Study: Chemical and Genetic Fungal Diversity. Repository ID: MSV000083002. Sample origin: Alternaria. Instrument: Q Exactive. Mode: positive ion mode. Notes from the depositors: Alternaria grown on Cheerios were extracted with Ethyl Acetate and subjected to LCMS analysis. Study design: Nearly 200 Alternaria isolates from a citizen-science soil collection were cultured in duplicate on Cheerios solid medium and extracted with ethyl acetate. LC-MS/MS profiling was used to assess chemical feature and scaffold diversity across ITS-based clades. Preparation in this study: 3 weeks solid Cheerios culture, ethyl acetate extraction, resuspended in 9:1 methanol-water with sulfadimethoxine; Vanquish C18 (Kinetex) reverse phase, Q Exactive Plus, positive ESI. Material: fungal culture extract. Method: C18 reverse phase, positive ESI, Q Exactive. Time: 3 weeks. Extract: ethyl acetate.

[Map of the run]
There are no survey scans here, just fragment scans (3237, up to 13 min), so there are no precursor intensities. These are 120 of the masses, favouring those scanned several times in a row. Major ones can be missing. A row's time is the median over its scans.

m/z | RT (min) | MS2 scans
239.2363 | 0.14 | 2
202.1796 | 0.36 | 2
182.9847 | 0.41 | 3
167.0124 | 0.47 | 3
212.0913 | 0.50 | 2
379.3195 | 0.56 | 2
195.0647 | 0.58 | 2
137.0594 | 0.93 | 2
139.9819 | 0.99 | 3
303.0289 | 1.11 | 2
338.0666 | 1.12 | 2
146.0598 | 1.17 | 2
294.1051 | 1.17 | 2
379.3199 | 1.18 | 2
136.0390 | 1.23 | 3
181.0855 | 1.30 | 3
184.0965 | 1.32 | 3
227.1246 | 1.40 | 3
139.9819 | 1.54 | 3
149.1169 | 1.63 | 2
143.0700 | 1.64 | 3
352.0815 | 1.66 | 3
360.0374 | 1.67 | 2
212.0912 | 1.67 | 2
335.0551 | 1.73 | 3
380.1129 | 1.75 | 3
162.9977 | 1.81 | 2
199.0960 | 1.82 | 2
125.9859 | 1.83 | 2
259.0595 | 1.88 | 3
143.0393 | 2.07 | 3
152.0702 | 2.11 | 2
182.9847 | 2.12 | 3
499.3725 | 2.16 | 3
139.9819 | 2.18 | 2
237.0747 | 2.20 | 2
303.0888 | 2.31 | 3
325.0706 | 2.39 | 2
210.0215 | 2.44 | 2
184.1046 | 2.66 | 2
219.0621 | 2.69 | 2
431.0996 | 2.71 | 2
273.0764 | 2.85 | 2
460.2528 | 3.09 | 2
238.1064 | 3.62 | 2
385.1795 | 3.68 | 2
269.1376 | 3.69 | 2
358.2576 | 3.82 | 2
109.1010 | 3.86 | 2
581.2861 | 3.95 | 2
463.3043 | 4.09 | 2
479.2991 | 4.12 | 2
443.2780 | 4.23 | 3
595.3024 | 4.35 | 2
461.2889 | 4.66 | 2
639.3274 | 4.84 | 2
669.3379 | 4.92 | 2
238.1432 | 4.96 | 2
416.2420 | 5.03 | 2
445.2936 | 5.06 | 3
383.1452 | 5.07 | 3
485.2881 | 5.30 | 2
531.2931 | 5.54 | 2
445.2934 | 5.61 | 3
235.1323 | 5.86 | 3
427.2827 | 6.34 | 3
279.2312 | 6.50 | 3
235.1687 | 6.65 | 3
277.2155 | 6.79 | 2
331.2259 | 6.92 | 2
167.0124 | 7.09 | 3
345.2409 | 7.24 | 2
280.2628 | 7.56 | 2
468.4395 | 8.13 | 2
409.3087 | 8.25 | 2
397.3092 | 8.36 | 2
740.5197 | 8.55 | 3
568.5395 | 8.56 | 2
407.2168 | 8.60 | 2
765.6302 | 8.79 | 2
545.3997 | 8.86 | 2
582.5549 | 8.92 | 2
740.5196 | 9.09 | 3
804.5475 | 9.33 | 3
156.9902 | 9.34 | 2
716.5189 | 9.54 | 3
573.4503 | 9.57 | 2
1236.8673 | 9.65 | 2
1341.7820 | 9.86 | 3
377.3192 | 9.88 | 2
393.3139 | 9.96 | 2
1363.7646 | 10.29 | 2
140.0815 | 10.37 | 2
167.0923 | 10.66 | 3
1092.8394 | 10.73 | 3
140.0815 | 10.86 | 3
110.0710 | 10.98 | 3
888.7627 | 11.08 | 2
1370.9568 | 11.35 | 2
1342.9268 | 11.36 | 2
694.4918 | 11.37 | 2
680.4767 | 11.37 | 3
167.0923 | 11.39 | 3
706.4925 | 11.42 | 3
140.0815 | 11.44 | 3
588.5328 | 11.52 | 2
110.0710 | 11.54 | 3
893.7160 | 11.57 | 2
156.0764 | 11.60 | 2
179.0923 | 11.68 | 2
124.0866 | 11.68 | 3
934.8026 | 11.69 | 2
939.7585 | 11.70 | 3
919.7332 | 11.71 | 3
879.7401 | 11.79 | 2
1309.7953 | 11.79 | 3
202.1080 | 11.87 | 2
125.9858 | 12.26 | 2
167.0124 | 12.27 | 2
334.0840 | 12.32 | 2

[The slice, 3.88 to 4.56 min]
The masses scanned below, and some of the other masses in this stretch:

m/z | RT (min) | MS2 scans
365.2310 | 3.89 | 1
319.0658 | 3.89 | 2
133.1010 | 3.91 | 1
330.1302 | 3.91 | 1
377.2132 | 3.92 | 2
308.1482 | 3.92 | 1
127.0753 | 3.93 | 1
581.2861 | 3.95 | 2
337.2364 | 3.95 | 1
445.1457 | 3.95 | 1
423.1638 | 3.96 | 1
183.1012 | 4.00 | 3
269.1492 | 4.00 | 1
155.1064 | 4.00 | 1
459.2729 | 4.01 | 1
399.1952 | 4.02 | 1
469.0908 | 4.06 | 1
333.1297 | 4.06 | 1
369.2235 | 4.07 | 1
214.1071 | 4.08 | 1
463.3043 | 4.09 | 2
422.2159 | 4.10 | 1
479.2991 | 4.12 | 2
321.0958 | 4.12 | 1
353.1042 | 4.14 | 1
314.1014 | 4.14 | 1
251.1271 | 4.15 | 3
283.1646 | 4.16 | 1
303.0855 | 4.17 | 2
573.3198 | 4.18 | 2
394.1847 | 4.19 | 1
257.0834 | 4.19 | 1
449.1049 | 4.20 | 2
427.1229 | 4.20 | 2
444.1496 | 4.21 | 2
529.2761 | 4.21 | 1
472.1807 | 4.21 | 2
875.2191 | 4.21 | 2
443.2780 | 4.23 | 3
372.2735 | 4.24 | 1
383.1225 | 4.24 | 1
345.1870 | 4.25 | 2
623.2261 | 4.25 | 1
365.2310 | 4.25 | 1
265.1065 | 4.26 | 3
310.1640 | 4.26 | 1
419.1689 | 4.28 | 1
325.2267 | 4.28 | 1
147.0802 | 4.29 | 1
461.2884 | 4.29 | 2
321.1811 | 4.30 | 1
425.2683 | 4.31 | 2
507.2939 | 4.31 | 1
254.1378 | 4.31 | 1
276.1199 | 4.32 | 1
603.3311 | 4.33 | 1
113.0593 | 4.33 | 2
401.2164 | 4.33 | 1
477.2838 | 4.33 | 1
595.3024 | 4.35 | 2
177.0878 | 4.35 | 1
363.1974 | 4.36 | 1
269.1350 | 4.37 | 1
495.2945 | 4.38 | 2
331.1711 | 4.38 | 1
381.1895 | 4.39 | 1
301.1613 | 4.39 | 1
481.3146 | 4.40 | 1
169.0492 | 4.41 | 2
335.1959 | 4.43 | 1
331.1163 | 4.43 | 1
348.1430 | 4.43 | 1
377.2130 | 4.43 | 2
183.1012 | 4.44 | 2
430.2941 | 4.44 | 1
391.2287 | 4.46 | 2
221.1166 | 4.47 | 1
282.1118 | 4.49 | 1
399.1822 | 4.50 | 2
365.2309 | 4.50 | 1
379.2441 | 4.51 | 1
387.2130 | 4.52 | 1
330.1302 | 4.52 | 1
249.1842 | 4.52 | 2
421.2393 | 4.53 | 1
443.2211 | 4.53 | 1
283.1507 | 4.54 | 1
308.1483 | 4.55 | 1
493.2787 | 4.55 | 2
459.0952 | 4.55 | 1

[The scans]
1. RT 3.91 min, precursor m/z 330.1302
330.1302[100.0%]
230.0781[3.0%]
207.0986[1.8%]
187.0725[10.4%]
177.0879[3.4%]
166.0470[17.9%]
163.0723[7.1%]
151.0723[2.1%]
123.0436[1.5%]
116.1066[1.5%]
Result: Ion C16H21NNaO5+, likely [M+Na]+ of C16H21NO5; structure open. Confidence 0.94.
Fragment ions:
- 330.1302: C16H21NNaO5+ precursor
- 230.0781: C11H13NNaO3+ loss of C5H8O2
- 207.0986: C10H16NaO3+ loss of C6H5NO2
- 187.0725: C10H12NaO2+ loss of C6H9NO3
- 177.0879: C9H14NaO2+ loss of C7H7NO3
- 166.0470: C6H9NNaO3+ loss of C10H12O2
- 163.0723: C8H12NaO2+ loss of C8H9NO3
- 151.0723: C7H12NaO2+ loss of C9H9NO3
- 123.0436: C7H7O2+
- 116.1066: C6H14NO+

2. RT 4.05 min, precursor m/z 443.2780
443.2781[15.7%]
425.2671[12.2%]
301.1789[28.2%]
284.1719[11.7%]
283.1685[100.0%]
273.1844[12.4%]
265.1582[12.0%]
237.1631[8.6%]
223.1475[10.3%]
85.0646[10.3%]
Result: Ion formula C27H39O5+; adduct and structure open. Confidence 1.00. Class: Steroids and steroid derivatives.
Fragment ions:
- 443.2781: C27H39O5+ precursor
- 425.2671: C27H37O4+ loss of H2O
- 301.1789: C19H25O3+ loss of C8H14O2
- 283.1685: C19H23O2+ loss of C8H16O3
- 273.1844: C18H25O2+ loss of C9H14O3
- 265.1582: C19H21O+ loss of C8H18O4
- 237.1631: C18H21+
- 223.1475: C17H19+
- 85.0646: C5H9O+

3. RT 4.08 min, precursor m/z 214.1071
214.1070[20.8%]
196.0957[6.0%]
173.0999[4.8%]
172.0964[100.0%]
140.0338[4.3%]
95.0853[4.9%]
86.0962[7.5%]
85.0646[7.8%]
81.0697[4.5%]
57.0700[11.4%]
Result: Ion formula C10H16NO4+; adduct and structure open. Confidence 1.00.
Fragment ions:
- 214.1070: C10H16NO4+ precursor
- 196.0957: C10H14NO3+ loss of H2O
- 172.0964: C8H14NO3+ loss of C2H2O
- 140.0338: C6H6NO3+ loss of C4H10O
- 95.0853: C7H11+ loss of C3H5NO4
- 86.0962: C5H12N+ loss of C5H4O4
- 85.0646: C5H9O+ loss of C5H7NO3
- 81.0697: C6H9+ loss of C4H7NO4
- 57.0700: C4H9+ loss of C6H7NO4

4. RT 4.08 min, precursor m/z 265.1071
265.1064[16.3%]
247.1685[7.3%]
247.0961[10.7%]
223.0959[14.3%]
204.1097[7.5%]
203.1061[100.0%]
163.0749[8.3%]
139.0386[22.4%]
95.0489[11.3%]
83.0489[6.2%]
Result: Ion formula C14H17O5+; adduct and structure open. Confidence 0.93.
Fragment ions:
- 265.1064: C14H17O5+ precursor
- 247.0961: C14H15O4+ loss of H2O
- 223.0959: C12H15O4+ loss of C2H2O
- 203.1061: C13H15O2+ loss of CH2O3
- 163.0749: C10H11O2+ loss of C4H6O3
- 139.0386: C7H7O3+ loss of C7H10O2
- 95.0489: C6H7O+ loss of C8H10O4
- 83.0489: C5H7O+ loss of C9H10O4

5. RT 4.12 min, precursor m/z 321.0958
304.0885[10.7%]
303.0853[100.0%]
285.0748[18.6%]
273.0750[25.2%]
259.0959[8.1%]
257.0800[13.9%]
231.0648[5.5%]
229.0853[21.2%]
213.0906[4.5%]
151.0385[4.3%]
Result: [M+H]+ of C16H16O7; a weak lead is barceloneic acid A, COc1cc(O)c(Oc2cc(C)cc(O)c2C(=O)O)c(CO)c1 or something close to it. Confidence 0.54. Class: Benzene and substituted derivatives.
Fragment ions:
- 303.0853: C16H15O6+ loss of H2O
- 285.0748: C16H13O5+ loss of 2 H2O
- 273.0750: C15H13O5+ loss of CH4O2
- 259.0959: C15H15O4+ loss of CH2O3
- 257.0800: C15H13O4+ loss of CH2O2 + H2O
- 231.0648: C13H11O4+ loss of C3H6O3
- 229.0853: C14H13O3+ loss of C2H4O4
- 213.0906: C14H13O2+ loss of C2H4O5
- 151.0385: C8H7O3+ loss of C8H10O4

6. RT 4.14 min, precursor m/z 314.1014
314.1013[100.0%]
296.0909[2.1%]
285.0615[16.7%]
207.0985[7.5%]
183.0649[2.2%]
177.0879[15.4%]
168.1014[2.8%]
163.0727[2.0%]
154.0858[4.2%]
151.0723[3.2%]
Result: Ion formula C17H16NO5+; adduct and structure open. This scan alone may not settle the call.

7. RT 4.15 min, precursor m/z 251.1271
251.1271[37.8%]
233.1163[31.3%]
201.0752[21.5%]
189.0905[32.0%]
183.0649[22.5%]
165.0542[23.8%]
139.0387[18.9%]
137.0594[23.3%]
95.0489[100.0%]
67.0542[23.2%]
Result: Ion C14H19O4+, likely [M+H]+ of C14H18O4; structure open. Confidence 0.96.
Possible structures for C14H18O4 [M+H]+ (probability):
- 15% CC=CC=CC(=O)CCC1(C)OC(O)=C(C)C1=O
- 3% CC=CC=CC(=O)C1CC(C)(O)C(O)=C(C)C1=O (in silico)
- 82% something else
Fragment ions:
- 251.1271: C14H19O4+ precursor
- 233.1163: C14H17O3+ loss of H2O
- 189.0905: C12H13O2+ loss of C2H6O2
- 183.0649: C9H11O4+ loss of C5H8
- 165.0542: C9H9O3+ loss of C5H10O
- 139.0387: C7H7O3+ loss of C7H12O
- 137.0594: C8H9O2+ loss of C6H10O2
- 95.0489: C6H7O+ loss of C8H12O3
- 67.0542: C5H7+ loss of C9H12O4

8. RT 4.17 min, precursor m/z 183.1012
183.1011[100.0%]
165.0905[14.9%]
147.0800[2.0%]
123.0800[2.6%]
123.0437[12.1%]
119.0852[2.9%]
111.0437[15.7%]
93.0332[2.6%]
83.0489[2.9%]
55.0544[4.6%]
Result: Ion C10H15O3+, likely [M+H]+ of C10H14O3; structure open. Confidence 0.97.
Fragment ions:
- 183.1011: C10H15O3+ precursor
- 165.0905: C10H13O2+ loss of H2O
- 147.0800: C10H11O+ loss of 2 H2O
- 123.0800: C8H11O+ loss of C2H4O2
- 123.0437: C7H7O2+ loss of C3H8O
- 119.0852: C9H11+ loss of CH2O2 + H2O
- 111.0437: C6H7O2+ loss of C4H8O
- 93.0332: C6H5O+ loss of C4H10O2
- 83.0489: C5H7O+ loss of C5H8O2
- 55.0544: C4H7+ loss of C6H8O3

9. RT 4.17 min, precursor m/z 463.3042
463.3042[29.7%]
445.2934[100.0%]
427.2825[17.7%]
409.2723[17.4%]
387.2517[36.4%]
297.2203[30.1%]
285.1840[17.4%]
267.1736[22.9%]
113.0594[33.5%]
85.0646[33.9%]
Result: Ion formula C27H43O6+; adduct and structure open. Confidence 1.00. Class: Steroids and steroid derivatives.
Fragment ions:
- 463.3042: C27H43O6+ precursor
- 445.2934: C27H41O5+ loss of H2O
- 427.2825: C27H39O4+ loss of 2 H2O
- 409.2723: C27H37O3+ loss of 3 H2O
- 387.2517: C24H35O4+ loss of C3H8O2
- 297.2203: C21H29O+ loss of C6H14O5
- 285.1840: C19H25O2+ loss of C8H18O4
- 113.0594: C6H9O2+
- 85.0646: C5H9O+

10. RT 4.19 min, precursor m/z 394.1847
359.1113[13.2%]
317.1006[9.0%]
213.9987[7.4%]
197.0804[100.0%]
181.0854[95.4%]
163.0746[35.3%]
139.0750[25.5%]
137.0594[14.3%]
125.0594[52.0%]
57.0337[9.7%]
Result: Ion C20H28NO7+, likely [M+NH4]+ of C20H24O7; structure open. Confidence 0.99.
Fragment ions:
- 317.1006: C17H17O6+
- 213.9987: C7H4NO7+ loss of C13H24
- 197.0804: C10H13O4+ loss of C10H15NO3
- 181.0854: C10H13O3+
- 163.0746: C10H11O2+
- 139.0750: C8H11O2+
- 137.0594: C8H9O2+
- 125.0594: C7H9O2+
- 57.0337: C3H5O+

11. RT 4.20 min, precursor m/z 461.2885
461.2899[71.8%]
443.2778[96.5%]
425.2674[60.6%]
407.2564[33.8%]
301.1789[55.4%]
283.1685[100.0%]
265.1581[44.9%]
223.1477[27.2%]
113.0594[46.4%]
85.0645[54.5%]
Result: Ion formula C27H41O6+; adduct and structure open. Confidence 1.00.
Fragment ions:
- 461.2899: C27H41O6+ precursor
- 443.2778: C27H39O5+ loss of H2O
- 425.2674: C27H37O4+ loss of 2 H2O
- 407.2564: C27H35O3+ loss of 3 H2O
- 301.1789: C19H25O3+ loss of C8H16O3
- 283.1685: C19H23O2+ loss of C8H18O4
- 223.1477: C17H19+
- 113.0594: C6H9O2+
- 85.0645: C5H9O+

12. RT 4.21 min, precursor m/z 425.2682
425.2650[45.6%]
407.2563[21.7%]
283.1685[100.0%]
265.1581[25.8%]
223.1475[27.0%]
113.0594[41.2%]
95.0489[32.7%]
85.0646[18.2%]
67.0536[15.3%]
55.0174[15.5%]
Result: Best ion formula, uncertain: C27H37O4+. Confidence 0.63.
Fragment ions:
- 425.2650: C27H37O4+ precursor
- 407.2563: C27H35O3+ loss of H2O
- 283.1685: C19H23O2+ loss of C8H14O2
- 265.1581: C19H21O+ loss of C8H16O3
- 223.1475: C17H19+
- 113.0594: C6H9O2+
- 95.0489: C6H7O+
- 85.0646: C5H9O+
- 67.0536: C5H7+
- 55.0174: C3H3O+

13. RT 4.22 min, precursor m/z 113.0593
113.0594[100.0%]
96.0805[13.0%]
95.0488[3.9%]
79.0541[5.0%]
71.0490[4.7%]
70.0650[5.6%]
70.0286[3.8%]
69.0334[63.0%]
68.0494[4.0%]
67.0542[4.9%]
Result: Ion formula C6H9O2+; adduct and structure open. Confidence 1.00.
Possible structures for C6H10O3 [M+H-H2O]+ (probability):
- 39% (Hydroxyethyl)methacrylate, C=C(C)C(=O)OCCO
- 61% something else
Fragment ions:
- 113.0594: C6H9O2+ precursor
- 95.0488: C6H7O+ loss of H2O
- 71.0490: C4H7O+ loss of C2H2O
- 69.0334: C4H5O+ loss of C2H4O
- 67.0542: C5H7+ loss of CH2O2

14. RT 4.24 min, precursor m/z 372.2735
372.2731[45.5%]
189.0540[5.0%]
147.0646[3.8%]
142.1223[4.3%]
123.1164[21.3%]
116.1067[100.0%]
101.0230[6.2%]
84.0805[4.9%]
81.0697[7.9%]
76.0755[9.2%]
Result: Ion C20H38NO5+, likely [M+H]+ of C20H37NO5; structure open. Confidence 0.91. Class: Fatty Acyls.
Possible structures for C20H37NO5 [M+H]+ (probability):
- 13% CCOC(=O)CCCCC(=O)OC1CC(C)(C)N(CCOC)C(C)(C)C1 (in silico)
- 87% something else
Fragment ions:
- 372.2731: C20H38NO5+ precursor
- 142.1223: C8H16NO+
- 123.1164: C9H15+
- 116.1067: C6H14NO+
- 101.0230: C4H5O3+
- 84.0805: C5H10N+
- 81.0697: C6H9+
- 76.0755: C3H10NO+

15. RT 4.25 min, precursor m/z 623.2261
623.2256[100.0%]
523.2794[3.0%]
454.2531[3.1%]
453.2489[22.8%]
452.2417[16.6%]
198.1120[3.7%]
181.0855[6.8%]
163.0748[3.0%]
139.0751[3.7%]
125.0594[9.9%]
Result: Low-mass fragments fit 139.0751 C8H11O2+, 125.0594 C7H9O2+.

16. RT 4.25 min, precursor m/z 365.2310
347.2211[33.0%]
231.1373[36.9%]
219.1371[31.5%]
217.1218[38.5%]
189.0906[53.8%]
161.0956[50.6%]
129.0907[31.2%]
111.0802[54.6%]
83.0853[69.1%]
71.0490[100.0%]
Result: Ion formula C21H33O5+; adduct and structure open. Confidence 0.91.
Fragment ions:
- 347.2211: C21H31O4+ loss of H2O
- 231.1373: C15H19O2+ loss of C6H14O3
- 219.1371: C14H19O2+ loss of C7H14O3
- 217.1218: C14H17O2+ loss of C7H16O3
- 189.0906: C12H13O2+ loss of C9H20O3
- 161.0956: C11H13O+
- 129.0907: C7H13O2+
- 111.0802: C7H11O+
- 83.0853: C6H11+
- 71.0490: C4H7O+

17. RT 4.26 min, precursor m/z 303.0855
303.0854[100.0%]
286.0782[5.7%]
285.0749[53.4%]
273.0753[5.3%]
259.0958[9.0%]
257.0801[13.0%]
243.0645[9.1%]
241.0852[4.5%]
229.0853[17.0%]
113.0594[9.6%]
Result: Comes out with scan 5, and the two masses fit one molecule, C16H16O7, as [M+H]+ there and [M+H-H2O]+ here. That would make the ion C16H15O6+.
Fragment ions:
- 303.0854: C16H15O6+ precursor
- 285.0749: C16H13O5+ loss of H2O
- 273.0753: C15H13O5+ loss of CH2O
- 259.0958: C15H15O4+ loss of CO2
- 257.0801: C15H13O4+ loss of CH2O2
- 243.0645: C14H11O4+ loss of C2H4O2
- 241.0852: C15H13O3+ loss of CH2O3
- 229.0853: C14H13O3+ loss of C2H2O3
- 113.0594: C6H9O2+ loss of C10H6O4

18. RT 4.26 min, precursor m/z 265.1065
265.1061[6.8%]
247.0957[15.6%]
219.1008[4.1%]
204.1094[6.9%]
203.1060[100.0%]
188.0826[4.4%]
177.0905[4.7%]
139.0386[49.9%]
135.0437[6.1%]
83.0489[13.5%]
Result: Ion formula C14H17O5+; adduct and structure open. Confidence 1.00.
Fragment ions:
- 265.1061: C14H17O5+ precursor
- 247.0957: C14H15O4+ loss of H2O
- 219.1008: C13H15O3+ loss of CH2O2
- 203.1060: C13H15O2+ loss of CH2O3
- 177.0905: C11H13O2+ loss of C3H4O3
- 139.0386: C7H7O3+ loss of C7H10O2
- 135.0437: C8H7O2+ loss of C6H10O3
- 83.0489: C5H7O+ loss of C9H10O4

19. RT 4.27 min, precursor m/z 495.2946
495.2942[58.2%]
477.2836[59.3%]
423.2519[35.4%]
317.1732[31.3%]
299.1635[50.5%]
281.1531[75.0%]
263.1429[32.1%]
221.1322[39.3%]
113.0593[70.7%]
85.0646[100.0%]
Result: Ion C27H43O8+, likely [M+H]+ of C27H42O8; structure open. Confidence 0.93.
Fragment ions:
- 495.2942: C27H43O8+ precursor
- 477.2836: C27H41O7+ loss of H2O
- 423.2519: C27H35O4+
- 317.1732: C19H25O4+ loss of C8H18O4
- 263.1429: C19H19O+
- 221.1322: C17H17+
- 113.0593: C6H9O2+
- 85.0646: C5H9O+

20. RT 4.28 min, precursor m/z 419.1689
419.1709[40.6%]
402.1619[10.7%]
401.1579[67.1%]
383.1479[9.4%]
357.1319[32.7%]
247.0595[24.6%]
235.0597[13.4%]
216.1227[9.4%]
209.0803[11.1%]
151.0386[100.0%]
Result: Ion C22H27O8+, likely [M+H]+ of C22H26O8; structure open. Confidence 0.93.
Fragment ions:
- 419.1709: C22H27O8+ precursor
- 401.1579: C22H25O7+ loss of H2O
- 383.1479: C22H23O6+ loss of 2 H2O
- 357.1319: C20H21O6+ loss of C2H6O2
- 247.0595: C13H11O5+ loss of C9H16O3
- 235.0597: C12H11O5+ loss of C10H16O3
- 209.0803: C11H13O4+
- 151.0386: C8H7O3+

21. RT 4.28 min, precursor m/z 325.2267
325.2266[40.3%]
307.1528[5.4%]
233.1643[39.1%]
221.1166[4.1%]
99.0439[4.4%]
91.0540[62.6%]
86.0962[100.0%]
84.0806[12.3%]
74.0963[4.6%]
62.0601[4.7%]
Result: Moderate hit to Denatonium, CC[N+](CC)(CC(=O)Nc1c(C)cccc1C)Cc1ccccc1; C21H29N2O as [M]+. The formula is firmer than the structure.
Fragment ions:
- 325.2266: C21H29N2O+ precursor
- 233.1643: C14H21N2O+ loss of C7H8
- 91.0540: C7H7+
- 86.0962: C5H12N+
- 84.0806: C5H10N+

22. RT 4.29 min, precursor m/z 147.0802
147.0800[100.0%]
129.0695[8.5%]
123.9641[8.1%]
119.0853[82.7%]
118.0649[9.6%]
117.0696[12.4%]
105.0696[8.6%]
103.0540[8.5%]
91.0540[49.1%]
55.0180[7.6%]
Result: Ion formula C10H11O+; adduct and structure open. Confidence 1.00.
Fragment ions:
- 147.0800: C10H11O+ precursor
- 129.0695: C10H9+ loss of H2O
- 119.0853: C9H11+ loss of CO
- 117.0696: C9H9+ loss of CH2O
- 105.0696: C8H9+ loss of C2H2O
- 103.0540: C8H7+ loss of C2H4O
- 91.0540: C7H7+ loss of C3H4O
- 55.0180: C3H3O+ loss of C7H8

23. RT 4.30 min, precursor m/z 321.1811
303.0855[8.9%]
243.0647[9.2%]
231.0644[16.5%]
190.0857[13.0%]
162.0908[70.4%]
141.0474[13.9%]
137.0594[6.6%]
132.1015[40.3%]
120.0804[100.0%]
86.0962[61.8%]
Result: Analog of acetyl-phenylalanylvaline (CC(=O)NC(Cc1ccccc1)C(=O)NC(C(=O)O)C(C)C); mass difference +14.0157, +CH2. 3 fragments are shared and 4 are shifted. Formula C17H24N2O4, [M+H]+. The link is tentative.
Fragment ions:
- 190.0857: C11H12NO2+ loss of C6H13NO2
- 162.0908: C10H12NO+ loss of C7H13NO3
- 132.1015: C6H14NO2+ loss of C11H11NO2
- 120.0804: C8H10N+
- 86.0962: C5H12N+

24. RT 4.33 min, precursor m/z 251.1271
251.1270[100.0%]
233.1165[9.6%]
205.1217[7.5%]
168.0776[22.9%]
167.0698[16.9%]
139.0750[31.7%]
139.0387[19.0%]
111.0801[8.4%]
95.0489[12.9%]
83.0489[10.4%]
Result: Ion C14H19O4+, likely [M+H]+ of C14H18O4; structure open. Confidence 0.96.
Fragment ions:
- 251.1270: C14H19O4+ precursor
- 233.1165: C14H17O3+ loss of H2O
- 205.1217: C13H17O2+ loss of CH2O2
- 168.0776: C9H12O3+•
- 167.0698: C9H11O3+ loss of C5H8O
- 139.0750: C8H11O2+ loss of C6H8O2
- 139.0387: C7H7O3+ loss of C7H12O
- 111.0801: C7H11O+ loss of C7H8O3
- 95.0489: C6H7O+ loss of C8H12O3
- 83.0489: C5H7O+ loss of C9H12O3

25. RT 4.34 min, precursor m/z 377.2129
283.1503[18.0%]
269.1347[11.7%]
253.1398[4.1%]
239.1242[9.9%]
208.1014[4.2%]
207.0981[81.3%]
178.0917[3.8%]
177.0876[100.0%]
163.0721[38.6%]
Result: C14H28N6O6, [M+H]+, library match (level 2). SMILES COCN(CO)c1nc(N(COC)COC)nc(N(COC)COC)n1.
Fragment ions:
- 283.1503: C11H19N6O3+
- 207.0981: C8H11N6O+
- 177.0876: C7H9N6+
- 163.0721: C6H7N6+

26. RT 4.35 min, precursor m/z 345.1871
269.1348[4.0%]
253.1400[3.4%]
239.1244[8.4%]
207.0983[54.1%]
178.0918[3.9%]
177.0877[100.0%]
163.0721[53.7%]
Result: Ion formula C13H25N6O5+; adduct and structure open. Another ion of the same compound would help confirm this. Confidence 0.91.
Fragment ions:
- 239.1244: C9H15N6O2+ loss of C4H10O3
- 177.0877: C7H9N6+
- 163.0721: C6H7N6+

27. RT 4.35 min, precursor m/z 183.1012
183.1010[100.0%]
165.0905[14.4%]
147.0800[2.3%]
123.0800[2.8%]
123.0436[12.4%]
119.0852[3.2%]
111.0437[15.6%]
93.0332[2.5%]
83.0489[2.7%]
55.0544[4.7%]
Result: Ion formula C10H15O3+; adduct and structure open. Confidence 1.00.
Fragment ions:
- 183.1010: C10H15O3+ precursor
- 165.0905: C10H13O2+ loss of H2O
- 147.0800: C10H11O+ loss of 2 H2O
- 123.0800: C8H11O+ loss of C2H4O2
- 123.0436: C7H7O2+ loss of C3H8O
- 119.0852: C9H11+ loss of CH2O2 + H2O
- 111.0437: C6H7O2+ loss of C4H8O
- 93.0332: C6H5O+ loss of C4H10O2
- 83.0489: C5H7O+ loss of C5H8O2
- 55.0544: C4H7+ loss of C6H8O3

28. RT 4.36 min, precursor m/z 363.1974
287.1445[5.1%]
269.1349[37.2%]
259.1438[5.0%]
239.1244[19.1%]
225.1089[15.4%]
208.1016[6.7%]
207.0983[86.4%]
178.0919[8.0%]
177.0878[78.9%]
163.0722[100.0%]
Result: Ion C13H27N6O6+, likely [M+H]+ of C13H26N6O6; structure open. Confidence 0.94.
Possible structures for C13H26N6O6 [M+H]+ (probability):
- 46% COCN(CO)c1nc(N(CO)COC)nc(N(COC)COC)n1
- 23% COCN(COC)c1nc(N(CO)CO)nc(N(COC)COC)n1
- 31% something else
Fragment ions:
- 269.1349: C10H17N6O3+
- 177.0878: C7H9N6+
- 163.0722: C6H7N6+

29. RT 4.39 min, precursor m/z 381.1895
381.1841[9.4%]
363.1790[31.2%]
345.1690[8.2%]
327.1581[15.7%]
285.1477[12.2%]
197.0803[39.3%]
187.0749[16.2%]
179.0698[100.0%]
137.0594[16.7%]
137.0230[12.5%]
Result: Ion C20H29O7+, likely [M+H]+ of C20H28O7; structure open. Confidence 0.87.
Fragment ions:
- 363.1790: C20H27O6+ loss of H2O
- 345.1690: C20H25O5+ loss of 2 H2O
- 327.1581: C20H23O4+ loss of 3 H2O
- 285.1477: C18H21O3+
- 197.0803: C10H13O4+ loss of C10H16O3
- 187.0749: C12H11O2+ loss of C8H18O5
- 179.0698: C10H11O3+
- 137.0594: C8H9O2+
- 137.0230: C7H5O3+

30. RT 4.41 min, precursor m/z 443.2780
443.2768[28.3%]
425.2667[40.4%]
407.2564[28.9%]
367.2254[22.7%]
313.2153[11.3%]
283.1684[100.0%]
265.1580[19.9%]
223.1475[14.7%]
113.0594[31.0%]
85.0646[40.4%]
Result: Ion formula C27H39O5+; adduct and structure open. Confidence 1.00. Class: Steroids and steroid derivatives.
Fragment ions:
- 443.2768: C27H39O5+ precursor
- 425.2667: C27H37O4+ loss of H2O
- 407.2564: C27H35O3+ loss of 2 H2O
- 367.2254: C24H31O3+ loss of C3H8O2
- 313.2153: C21H29O2+ loss of C6H10O3
- 283.1684: C19H23O2+ loss of C8H16O3
- 265.1580: C19H21O+ loss of C8H18O4
- 223.1475: C17H19+
- 113.0594: C6H9O2+
- 85.0646: C5H9O+

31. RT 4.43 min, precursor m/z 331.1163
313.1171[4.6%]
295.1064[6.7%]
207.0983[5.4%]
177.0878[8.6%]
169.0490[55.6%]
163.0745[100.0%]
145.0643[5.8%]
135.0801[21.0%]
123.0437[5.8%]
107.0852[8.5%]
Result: Formula candidates: C18H19O6+ 0.68. If right, neutral C18H18O6, [M+H]+. If C18H19O6+: fragment formulas: 169.0490 C8H9O4+, 163.0745 C10H11O2+, 145.0643 C10H9O+, 135.0801 C9H11O+, 123.0437 C7H7O2+, 107.0852 C8H11+.

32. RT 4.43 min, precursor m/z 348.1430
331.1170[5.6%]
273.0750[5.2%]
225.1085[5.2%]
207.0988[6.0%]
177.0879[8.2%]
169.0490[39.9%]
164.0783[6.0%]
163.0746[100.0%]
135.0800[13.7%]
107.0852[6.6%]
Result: Ion C18H22NO6+, likely [M+NH4]+ of C18H18O6; structure open. Confidence 0.98.
Fragment ions:
- 331.1170: C18H19O6+ loss of NH3
- 273.0750: C15H13O5+ loss of C3H9NO
- 169.0490: C8H9O4+ loss of C10H13NO2
- 163.0746: C10H11O2+ loss of C8H11NO4
- 135.0800: C9H11O+
- 107.0852: C8H11+

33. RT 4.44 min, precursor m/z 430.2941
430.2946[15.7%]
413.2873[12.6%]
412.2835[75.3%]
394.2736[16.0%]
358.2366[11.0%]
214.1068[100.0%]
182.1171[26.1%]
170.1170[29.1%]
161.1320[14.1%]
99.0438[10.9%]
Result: C26H39NO4, [M+H]+: CCC(C)c1c(O)c(C(=O)C2C3C(C)CC(C)CC3C=CC2C2(C)OC2C)c(O)n1C or an isomer (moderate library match).
Fragment ions:
- 430.2946: C26H40NO4+ precursor
- 412.2835: C26H38NO3+ loss of H2O
- 394.2736: C26H36NO2+ loss of 2 H2O
- 358.2366: C22H32NO3+ loss of C4H8O
- 214.1068: C10H16NO4+
- 182.1171: C10H16NO2+
- 170.1170: C9H16NO2+
- 161.1320: C12H17+

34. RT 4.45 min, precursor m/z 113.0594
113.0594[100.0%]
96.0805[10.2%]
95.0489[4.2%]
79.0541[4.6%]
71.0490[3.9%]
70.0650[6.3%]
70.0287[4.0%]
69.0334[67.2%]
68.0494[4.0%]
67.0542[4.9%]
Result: Ion formula C6H9O2+; adduct and structure open. Confidence 1.00.
Possible structures for C6H10O3 [M+H-H2O]+ (probability):
- 39% (Hydroxyethyl)methacrylate, C=C(C)C(=O)OCCO
- 61% something else
Fragment ions:
- 113.0594: C6H9O2+ precursor
- 95.0489: C6H7O+ loss of H2O
- 71.0490: C4H7O+ loss of C2H2O
- 69.0334: C4H5O+ loss of C2H4O
- 67.0542: C5H7+ loss of CH2O2

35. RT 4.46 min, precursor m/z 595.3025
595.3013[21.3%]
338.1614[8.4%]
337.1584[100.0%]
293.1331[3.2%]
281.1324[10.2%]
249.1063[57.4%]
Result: Not annotated.

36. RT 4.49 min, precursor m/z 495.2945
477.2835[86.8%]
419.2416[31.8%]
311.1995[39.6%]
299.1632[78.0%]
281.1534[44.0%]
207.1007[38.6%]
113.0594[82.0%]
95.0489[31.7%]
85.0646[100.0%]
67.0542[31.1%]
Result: Ion C27H43O8+, likely [M+H]+ of C27H42O8; structure open. Confidence 0.88.
Fragment ions:
- 477.2835: C27H41O7+ loss of H2O
- 419.2416: C24H35O6+ loss of C3H8O2
- 207.1007: C12H15O3+
- 113.0594: C6H9O2+
- 95.0489: C6H7O+
- 85.0646: C5H9O+
- 67.0542: C5H7+

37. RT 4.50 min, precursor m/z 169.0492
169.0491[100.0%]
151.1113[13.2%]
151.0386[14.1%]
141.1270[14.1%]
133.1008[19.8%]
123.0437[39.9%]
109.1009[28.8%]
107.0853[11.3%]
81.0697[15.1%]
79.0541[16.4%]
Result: Ion formula C8H9O4+; adduct and structure open. Confidence 0.99.
Fragment ions:
- 169.0491: C8H9O4+ precursor
- 151.0386: C8H7O3+ loss of H2O
- 123.0437: C7H7O2+ loss of CH2O2
- 81.0697: C6H9+ loss of C2O4
- 79.0541: C6H7+ loss of C2H2O4

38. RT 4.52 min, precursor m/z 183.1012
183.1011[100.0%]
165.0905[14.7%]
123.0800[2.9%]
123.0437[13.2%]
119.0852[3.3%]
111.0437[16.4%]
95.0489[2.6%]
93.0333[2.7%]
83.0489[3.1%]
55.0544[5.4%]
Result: Ion formula C10H15O3+; adduct and structure open. Confidence 1.00.
Fragment ions:
- 183.1011: C10H15O3+ precursor
- 165.0905: C10H13O2+ loss of H2O
- 123.0800: C8H11O+ loss of C2H4O2
- 123.0437: C7H7O2+ loss of C3H8O
- 119.0852: C9H11+ loss of CH2O2 + H2O
- 111.0437: C6H7O2+ loss of C4H8O
- 95.0489: C6H7O+ loss of C4H8O2
- 93.0333: C6H5O+ loss of C4H10O2
- 83.0489: C5H7O+ loss of C5H8O2
- 55.0544: C4H7+ loss of C6H8O3

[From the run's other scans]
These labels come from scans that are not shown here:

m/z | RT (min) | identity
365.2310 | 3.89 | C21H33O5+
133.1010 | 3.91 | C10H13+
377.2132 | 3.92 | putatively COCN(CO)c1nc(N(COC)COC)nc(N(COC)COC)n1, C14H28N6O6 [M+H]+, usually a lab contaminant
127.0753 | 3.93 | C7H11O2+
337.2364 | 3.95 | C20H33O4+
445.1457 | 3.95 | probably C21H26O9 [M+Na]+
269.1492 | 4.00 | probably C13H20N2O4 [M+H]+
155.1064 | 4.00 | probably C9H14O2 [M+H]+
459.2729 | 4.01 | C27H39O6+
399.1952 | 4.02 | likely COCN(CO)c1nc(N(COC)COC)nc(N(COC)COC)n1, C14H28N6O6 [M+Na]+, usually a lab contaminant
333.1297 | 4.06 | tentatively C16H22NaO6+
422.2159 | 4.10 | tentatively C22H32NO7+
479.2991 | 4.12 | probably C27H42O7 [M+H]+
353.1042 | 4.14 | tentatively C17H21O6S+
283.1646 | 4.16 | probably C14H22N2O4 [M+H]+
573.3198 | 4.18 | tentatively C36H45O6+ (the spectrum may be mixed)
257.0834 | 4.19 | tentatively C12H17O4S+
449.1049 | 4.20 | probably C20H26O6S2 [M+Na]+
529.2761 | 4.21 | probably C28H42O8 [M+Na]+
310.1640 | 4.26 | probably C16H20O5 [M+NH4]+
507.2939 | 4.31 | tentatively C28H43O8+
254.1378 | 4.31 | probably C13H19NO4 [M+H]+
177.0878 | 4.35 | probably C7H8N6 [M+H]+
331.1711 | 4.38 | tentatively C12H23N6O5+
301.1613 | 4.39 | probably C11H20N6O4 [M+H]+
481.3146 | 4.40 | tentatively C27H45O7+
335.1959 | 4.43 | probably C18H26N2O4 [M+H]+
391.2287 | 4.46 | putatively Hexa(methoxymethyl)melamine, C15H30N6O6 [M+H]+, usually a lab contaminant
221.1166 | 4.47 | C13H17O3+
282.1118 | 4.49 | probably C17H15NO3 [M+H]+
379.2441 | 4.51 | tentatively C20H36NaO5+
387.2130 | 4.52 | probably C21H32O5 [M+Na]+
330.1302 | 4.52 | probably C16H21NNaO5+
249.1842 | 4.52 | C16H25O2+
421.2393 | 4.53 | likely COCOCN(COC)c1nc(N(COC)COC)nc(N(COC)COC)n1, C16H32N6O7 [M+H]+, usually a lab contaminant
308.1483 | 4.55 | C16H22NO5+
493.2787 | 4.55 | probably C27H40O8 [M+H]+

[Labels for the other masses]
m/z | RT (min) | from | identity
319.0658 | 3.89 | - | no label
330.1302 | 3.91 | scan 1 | probably C16H21NO5 [M+Na]+
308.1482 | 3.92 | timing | probably [M+H]+ of the molecule that gives 330.1302 (C16H21NO5)
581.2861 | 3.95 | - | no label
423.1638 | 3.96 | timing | probably [M+H]+ of the molecule that gives 445.1457 (C21H26O9)
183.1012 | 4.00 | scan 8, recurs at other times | probably C10H14O3 [M+H]+ (perhaps background, or a peak's tail)
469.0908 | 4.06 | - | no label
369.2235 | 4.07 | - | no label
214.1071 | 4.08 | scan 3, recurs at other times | C10H16NO4+ (perhaps background, or a peak's tail)
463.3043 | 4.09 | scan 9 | C27H43O6+
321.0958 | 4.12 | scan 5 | tentatively barceloneic acid A or an isomer, C16H16O7 [M+H]+
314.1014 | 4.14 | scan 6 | probably C17H16NO5+
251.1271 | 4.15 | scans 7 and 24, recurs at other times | probably C14H18O4 [M+H]+ (perhaps background, or a peak's tail)
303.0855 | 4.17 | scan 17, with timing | probably [M+H-H2O]+ of the molecule that gives 321.0958 (tentatively barceloneic acid A or an isomer)
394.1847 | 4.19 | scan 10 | probably C20H24O7 [M+NH4]+
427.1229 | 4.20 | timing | probably [M+H]+ of the molecule that gives 449.1049 (C20H26O6S2)
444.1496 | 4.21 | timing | probably [M+NH4]+ of the molecule that gives 449.1049 (C20H26O6S2)
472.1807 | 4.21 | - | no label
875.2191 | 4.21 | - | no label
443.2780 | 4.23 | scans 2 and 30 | C27H39O5+
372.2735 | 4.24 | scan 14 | probably C20H37NO5 [M+H]+
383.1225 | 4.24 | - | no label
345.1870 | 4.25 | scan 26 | probably C13H25N6O5+
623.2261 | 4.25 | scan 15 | no label
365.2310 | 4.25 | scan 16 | C21H33O5+
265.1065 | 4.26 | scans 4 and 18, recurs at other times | C14H17O5+ (perhaps background, or a peak's tail)
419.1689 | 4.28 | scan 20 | probably C22H26O8 [M+H]+
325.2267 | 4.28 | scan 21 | tentatively Denatonium or an isomer, C21H29N2O [M]+, usually a lab contaminant
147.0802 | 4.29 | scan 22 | C10H11O+
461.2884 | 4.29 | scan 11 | C27H41O6+
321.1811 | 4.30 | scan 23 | probably C17H24N2O4 [M+H]+
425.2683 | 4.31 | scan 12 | tentatively C27H37O4+
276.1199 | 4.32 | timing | probably [M+Na]+ of the molecule that gives 254.1378 (C13H19NO4)
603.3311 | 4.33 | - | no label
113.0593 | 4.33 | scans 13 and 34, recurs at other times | C6H9O2+ (perhaps background, or a peak's tail)
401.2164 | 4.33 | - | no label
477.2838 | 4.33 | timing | probably [M+H-H2O]+ of the molecule that gives 495.2945 (C27H42O8)
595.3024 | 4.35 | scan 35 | no label
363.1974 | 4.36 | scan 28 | probably C13H26N6O6 [M+H]+
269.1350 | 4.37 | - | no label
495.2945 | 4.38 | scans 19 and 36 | probably C27H42O8 [M+H]+
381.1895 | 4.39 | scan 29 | probably C20H28O7 [M+H]+
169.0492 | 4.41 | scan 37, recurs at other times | C8H9O4+ (perhaps background, or a peak's tail)
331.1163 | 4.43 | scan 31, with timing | probably [M+H]+ of the molecule that gives 348.1430 (C18H18O6)
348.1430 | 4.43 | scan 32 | probably C18H18O6 [M+NH4]+
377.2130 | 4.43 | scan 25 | putatively COCN(CO)c1nc(N(COC)COC)nc(N(COC)COC)n1, C14H28N6O6 [M+H]+, usually a lab contaminant
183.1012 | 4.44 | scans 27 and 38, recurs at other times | C10H15O3+ (perhaps background, or a peak's tail)
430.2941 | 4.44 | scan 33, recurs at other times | tentatively CCC(C)c1c(O)c(C(=O)C2C3C(C)CC(C)CC3C=CC2C2(C)OC2C)c(O)n1C or an isomer, C26H39NO4 [M+H]+ (perhaps background, or a peak's tail)
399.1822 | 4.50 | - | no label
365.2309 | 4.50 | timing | probably [M+H]+ of the molecule that gives 387.2130 (C21H32O5)
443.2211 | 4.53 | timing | probably [M+Na]+ of the molecule that gives 421.2393 (likely COCOCN(COC)c1nc(N(COC)COC)nc(N(COC)COC)n1), usually a lab contaminant
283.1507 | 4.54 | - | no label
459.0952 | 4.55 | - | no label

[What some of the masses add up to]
- At 3.91 min, 2 masses probably come from one molecule, C16H21NO5: 330.1302 [M+Na]+ and 308.1482 [M+H]+.
- At 3.95 min, 2 masses probably come from one molecule, C21H26O9: 445.1457 [M+Na]+ and 423.1638 [M+H]+.
- At 4.12 min, 2 masses probably come from one molecule, tentatively barceloneic acid A or an isomer (C16H16O7): 321.0958 [M+H]+ and 303.0855 [M+H-H2O]+.
- At 4.20 min, 3 masses probably come from one molecule, C20H26O6S2: 449.1049 [M+Na]+, 427.1229 [M+H]+ and 444.1496 [M+NH4]+.
- At 4.31 min, 2 masses probably come from one molecule, C13H19NO4: 254.1378 [M+H]+ and 276.1199 [M+Na]+.
- At 4.38 min, 2 masses probably come from one molecule, C27H42O8: 495.2945 [M+H]+ and 477.2838 [M+H-H2O]+.
- At 4.43 min, 2 masses probably come from one molecule, C18H18O6: 348.1430 [M+NH4]+ and 331.1163 [M+H]+.
- At 4.52 min, 2 masses probably come from one molecule, C21H32O5: 387.2130 [M+Na]+ and 365.2309 [M+H]+.
- At 4.53 min, 2 masses probably come from one molecule, likely COCOCN(COC)c1nc(N(COC)COC)nc(N(COC)COC)n1 (C16H32N6O7), usually a lab contaminant: 421.2393 [M+H]+ and 443.2211 [M+Na]+.